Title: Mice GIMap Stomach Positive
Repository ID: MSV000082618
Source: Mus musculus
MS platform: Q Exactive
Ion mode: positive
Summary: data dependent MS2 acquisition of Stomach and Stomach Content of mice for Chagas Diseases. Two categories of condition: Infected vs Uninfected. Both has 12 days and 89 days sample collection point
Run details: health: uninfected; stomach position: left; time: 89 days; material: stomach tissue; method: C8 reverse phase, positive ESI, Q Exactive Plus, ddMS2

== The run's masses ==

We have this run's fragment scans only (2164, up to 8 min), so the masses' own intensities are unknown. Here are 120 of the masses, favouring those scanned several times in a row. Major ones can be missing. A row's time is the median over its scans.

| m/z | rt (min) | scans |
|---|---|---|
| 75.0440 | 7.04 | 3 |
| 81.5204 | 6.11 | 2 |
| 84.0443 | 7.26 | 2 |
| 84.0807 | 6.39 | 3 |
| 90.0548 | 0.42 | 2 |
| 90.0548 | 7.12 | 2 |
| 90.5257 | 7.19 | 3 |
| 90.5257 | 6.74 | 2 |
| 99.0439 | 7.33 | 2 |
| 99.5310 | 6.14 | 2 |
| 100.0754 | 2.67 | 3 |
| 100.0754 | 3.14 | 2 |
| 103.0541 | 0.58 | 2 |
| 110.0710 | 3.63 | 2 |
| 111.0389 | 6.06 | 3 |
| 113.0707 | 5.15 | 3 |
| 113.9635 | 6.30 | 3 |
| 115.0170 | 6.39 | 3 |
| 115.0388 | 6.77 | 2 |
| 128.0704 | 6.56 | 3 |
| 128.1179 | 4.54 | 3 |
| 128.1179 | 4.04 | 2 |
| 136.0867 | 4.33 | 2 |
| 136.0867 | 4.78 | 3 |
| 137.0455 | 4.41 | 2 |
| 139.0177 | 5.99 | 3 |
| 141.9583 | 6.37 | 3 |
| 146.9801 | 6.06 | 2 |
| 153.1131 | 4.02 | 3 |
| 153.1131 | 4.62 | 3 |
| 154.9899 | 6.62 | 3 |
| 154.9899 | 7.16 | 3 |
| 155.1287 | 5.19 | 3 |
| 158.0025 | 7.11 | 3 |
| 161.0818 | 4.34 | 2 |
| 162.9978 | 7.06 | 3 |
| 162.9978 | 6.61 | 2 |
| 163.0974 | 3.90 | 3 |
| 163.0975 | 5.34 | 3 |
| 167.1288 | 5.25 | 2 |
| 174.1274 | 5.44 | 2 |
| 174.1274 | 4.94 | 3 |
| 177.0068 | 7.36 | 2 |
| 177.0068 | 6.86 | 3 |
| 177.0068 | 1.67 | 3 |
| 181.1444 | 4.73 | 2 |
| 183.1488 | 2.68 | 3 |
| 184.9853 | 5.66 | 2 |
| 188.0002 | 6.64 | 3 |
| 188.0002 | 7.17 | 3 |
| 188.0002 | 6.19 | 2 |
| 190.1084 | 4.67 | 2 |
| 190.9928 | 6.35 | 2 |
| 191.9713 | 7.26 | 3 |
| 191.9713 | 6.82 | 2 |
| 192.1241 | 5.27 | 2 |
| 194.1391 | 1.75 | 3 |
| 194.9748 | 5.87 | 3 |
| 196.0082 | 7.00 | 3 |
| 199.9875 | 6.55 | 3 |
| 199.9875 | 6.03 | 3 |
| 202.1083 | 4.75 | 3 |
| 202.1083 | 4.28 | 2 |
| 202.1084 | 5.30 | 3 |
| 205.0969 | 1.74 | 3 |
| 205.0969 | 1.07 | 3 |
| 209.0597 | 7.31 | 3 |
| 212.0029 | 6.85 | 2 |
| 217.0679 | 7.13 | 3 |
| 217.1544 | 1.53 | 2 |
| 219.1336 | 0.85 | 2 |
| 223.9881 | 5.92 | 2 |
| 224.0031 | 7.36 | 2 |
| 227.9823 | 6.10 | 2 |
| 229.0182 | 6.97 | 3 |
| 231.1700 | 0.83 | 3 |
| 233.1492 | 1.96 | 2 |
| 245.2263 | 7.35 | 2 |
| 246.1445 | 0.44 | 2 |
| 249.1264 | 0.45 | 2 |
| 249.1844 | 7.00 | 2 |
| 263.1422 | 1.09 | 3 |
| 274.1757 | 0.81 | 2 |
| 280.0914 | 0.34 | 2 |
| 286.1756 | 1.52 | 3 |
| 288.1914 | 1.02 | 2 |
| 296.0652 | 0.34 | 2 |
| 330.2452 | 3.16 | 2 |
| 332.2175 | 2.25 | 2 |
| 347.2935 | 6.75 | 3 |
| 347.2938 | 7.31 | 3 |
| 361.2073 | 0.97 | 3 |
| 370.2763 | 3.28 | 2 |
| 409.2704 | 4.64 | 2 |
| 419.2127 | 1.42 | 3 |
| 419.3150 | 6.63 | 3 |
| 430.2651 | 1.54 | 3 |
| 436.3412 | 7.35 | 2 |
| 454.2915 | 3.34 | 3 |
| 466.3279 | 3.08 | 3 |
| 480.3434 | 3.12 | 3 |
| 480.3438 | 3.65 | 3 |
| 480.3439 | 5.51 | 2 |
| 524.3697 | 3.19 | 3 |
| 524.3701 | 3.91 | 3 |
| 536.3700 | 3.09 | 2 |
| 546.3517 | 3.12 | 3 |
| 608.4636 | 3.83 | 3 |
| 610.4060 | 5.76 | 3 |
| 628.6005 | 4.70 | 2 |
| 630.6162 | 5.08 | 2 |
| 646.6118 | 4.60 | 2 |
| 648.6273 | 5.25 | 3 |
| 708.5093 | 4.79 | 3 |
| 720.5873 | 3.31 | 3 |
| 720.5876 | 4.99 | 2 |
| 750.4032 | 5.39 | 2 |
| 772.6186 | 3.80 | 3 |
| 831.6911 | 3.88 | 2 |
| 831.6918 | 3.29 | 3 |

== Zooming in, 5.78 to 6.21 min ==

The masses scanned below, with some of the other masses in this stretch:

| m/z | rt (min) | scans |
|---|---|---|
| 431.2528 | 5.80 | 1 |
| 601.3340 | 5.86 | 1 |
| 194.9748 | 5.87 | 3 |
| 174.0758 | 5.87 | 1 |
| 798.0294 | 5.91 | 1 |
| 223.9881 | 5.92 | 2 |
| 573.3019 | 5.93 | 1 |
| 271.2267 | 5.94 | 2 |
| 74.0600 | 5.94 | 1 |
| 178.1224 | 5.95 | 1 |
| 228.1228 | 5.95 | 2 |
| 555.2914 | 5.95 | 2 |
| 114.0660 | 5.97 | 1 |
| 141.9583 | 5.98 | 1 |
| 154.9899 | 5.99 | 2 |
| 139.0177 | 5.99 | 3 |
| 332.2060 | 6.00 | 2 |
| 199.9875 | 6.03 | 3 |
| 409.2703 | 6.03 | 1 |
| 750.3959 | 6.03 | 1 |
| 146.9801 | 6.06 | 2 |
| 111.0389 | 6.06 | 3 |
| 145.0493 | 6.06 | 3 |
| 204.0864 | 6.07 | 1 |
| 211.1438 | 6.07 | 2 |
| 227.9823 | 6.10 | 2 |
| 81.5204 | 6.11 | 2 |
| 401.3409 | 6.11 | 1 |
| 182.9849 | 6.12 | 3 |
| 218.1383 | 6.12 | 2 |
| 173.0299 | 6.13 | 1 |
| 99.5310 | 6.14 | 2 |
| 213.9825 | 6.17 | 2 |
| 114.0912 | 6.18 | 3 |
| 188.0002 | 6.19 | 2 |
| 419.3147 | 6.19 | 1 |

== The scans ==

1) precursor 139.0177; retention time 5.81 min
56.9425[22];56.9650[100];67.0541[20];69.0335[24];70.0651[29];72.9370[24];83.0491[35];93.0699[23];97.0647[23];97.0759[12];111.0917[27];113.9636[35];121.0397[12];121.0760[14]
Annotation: Likely inorganic or metal-containing ion. This scan alone may not settle the call.

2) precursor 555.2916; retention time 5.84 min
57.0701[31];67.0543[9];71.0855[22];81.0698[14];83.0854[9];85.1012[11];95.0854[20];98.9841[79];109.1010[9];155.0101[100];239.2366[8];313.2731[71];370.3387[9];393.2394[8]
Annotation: Probably LPI 16:0, C25H49O12P, as [M+H-H2O]+.
Fragment ions:
m/z 57.0701 C4H9+
m/z 67.0543 C5H7+
m/z 71.0855 C5H11+
m/z 81.0698 C6H9+
m/z 83.0854 C6H11+
m/z 85.1012 C6H13+
m/z 95.0854 C7H11+
m/z 98.9841 H4O4P+
m/z 109.1010 C8H13+
m/z 155.0101 C3H8O5P+
m/z 239.2366 C16H31O+
m/z 313.2731 C19H37O3+
m/z 393.2394 C19H38O6P+

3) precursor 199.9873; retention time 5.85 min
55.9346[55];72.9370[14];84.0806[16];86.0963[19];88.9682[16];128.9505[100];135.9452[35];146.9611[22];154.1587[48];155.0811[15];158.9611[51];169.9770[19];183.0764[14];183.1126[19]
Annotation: Likely inorganic or metal-containing ion.

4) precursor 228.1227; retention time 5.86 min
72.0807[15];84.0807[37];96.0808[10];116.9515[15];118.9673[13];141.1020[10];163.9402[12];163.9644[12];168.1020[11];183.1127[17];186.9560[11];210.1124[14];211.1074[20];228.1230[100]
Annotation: Ion formula probably C11H18NO4+. This ion alone may not settle the call.

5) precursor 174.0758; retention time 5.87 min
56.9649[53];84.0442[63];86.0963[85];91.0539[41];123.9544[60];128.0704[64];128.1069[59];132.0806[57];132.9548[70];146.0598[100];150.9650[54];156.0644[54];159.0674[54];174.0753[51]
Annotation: Ion formula probably C7H12NO4+.

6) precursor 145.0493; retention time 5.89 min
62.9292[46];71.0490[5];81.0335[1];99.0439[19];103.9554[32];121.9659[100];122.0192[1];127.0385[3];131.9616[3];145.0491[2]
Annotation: Composition C6H9O4+; not identified further. Much of the strong signal is not assigned to this ion.

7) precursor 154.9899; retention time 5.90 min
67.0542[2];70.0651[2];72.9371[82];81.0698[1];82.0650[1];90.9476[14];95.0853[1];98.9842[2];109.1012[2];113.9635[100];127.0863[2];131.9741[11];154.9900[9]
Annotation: Likely inorganic or metal-containing ion.

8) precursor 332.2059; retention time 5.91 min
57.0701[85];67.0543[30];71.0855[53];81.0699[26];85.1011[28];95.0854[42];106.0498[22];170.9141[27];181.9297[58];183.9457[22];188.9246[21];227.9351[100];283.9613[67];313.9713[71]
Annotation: Ion formula probably C16H30NO6+. This scan alone may not settle the call. Much of the strong signal is not assigned to this ion.

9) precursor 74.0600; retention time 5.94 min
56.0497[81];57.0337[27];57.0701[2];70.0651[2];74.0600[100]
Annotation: Composition C3H8NO+; not identified further. May be an in-source fragment.
Fragment ions:
m/z 56.0497 C3H6N+ (H2O lost)
m/z 57.0337 C3H5O+ (NH3 lost)
m/z 74.0600 C3H8NO+ precursor

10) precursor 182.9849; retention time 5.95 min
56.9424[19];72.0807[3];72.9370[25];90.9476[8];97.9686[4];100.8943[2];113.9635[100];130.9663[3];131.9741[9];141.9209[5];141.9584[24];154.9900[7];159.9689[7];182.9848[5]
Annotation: Likely inorganic or metal-containing ion.

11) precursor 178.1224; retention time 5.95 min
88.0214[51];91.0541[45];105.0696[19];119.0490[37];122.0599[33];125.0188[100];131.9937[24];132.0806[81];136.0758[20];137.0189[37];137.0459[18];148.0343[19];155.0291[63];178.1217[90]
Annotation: Ion formula probably C11H16NO+.

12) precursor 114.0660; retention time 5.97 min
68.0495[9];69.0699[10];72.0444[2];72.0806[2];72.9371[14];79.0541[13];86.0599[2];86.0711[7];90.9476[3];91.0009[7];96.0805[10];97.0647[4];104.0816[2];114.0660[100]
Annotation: Composition C4H8N3O+; not identified further. This scan alone may not settle the call.

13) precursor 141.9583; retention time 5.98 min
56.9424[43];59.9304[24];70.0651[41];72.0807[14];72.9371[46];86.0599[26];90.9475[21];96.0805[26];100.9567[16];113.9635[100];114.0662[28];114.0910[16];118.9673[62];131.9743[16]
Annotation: Likely inorganic or metal-containing ion.

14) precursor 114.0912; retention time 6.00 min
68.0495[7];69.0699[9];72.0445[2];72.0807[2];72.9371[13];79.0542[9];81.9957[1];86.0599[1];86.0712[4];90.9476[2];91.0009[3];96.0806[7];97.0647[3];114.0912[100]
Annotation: Composition C6H12NO+; not identified further. May be an in-source fragment.
Fragment ions:
m/z 68.0495 C4H6N+ (C2H6O lost)
m/z 69.0699 C5H9+ (CH3NO lost)
m/z 72.0445 C3H6NO+ (C3H6 lost)
m/z 72.0807 C4H10N+ (C2H2O lost)
m/z 79.0542 C6H7+ (H2O + NH3 lost)
m/z 86.0599 C4H8NO+ (C2H4 lost)
m/z 96.0806 C6H10N+ (H2O lost)
m/z 97.0647 C6H9O+ (NH3 lost)
m/z 114.0912 C6H12NO+ precursor

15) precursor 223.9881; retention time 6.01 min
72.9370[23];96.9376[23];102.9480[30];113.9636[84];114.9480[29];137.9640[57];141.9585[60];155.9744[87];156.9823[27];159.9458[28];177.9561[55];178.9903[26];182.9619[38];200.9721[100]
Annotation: Likely inorganic or metal-containing ion.

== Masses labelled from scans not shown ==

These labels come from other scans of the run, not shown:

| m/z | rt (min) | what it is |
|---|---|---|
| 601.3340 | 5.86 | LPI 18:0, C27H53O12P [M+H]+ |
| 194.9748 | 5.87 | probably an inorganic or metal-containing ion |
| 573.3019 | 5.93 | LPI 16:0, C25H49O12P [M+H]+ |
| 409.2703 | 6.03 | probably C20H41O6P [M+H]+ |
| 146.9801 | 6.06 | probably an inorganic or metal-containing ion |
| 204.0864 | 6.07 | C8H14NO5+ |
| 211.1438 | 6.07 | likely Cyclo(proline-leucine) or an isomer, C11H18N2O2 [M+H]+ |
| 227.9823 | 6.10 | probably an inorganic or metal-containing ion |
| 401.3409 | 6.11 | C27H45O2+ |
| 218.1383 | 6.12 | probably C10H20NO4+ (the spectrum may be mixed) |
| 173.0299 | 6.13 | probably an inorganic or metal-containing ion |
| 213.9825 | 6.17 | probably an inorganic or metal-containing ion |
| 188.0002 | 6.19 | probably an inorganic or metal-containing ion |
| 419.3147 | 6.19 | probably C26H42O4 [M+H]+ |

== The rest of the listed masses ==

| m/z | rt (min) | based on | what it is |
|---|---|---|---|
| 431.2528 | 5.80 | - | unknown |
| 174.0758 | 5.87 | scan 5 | tentatively C7H12NO4+ |
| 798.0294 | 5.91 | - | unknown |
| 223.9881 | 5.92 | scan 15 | probably an inorganic or metal-containing ion |
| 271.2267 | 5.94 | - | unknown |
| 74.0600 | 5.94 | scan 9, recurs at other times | C3H8NO+ (perhaps background, or a peak's tail) |
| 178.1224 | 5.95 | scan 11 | tentatively C11H16NO+ |
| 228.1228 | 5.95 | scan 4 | tentatively C11H18NO4+ |
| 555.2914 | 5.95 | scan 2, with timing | probably [M+H-H2O]+ of the molecule that gives 573.3019 (LPI 16:0) |
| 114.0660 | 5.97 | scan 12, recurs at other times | probably C4H8N3O+ (perhaps background, or a peak's tail) |
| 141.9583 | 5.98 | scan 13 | probably an inorganic or metal-containing ion |
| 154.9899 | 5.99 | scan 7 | probably an inorganic or metal-containing ion |
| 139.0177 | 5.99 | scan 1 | probably an inorganic or metal-containing ion |
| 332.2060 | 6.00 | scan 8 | tentatively C16H30NO6+ (the spectrum may be mixed) |
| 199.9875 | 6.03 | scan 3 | probably an inorganic or metal-containing ion |
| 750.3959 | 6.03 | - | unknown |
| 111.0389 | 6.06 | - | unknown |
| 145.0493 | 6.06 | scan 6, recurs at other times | probably C6H9O4+ (the spectrum may be mixed) (perhaps background, or a peak's tail) |
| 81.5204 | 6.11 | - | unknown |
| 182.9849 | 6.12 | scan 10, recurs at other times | probably an inorganic or metal-containing ion (perhaps background, or a peak's tail) |
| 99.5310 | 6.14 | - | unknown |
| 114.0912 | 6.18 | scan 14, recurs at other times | C6H12NO+ (perhaps background, or a peak's tail) |

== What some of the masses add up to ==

- At 5.93 min, 2 masses probably come from one molecule, LPI 16:0 (C25H49O12P): 573.3019 [M+H]+ and 555.2914 [M+H-H2O]+.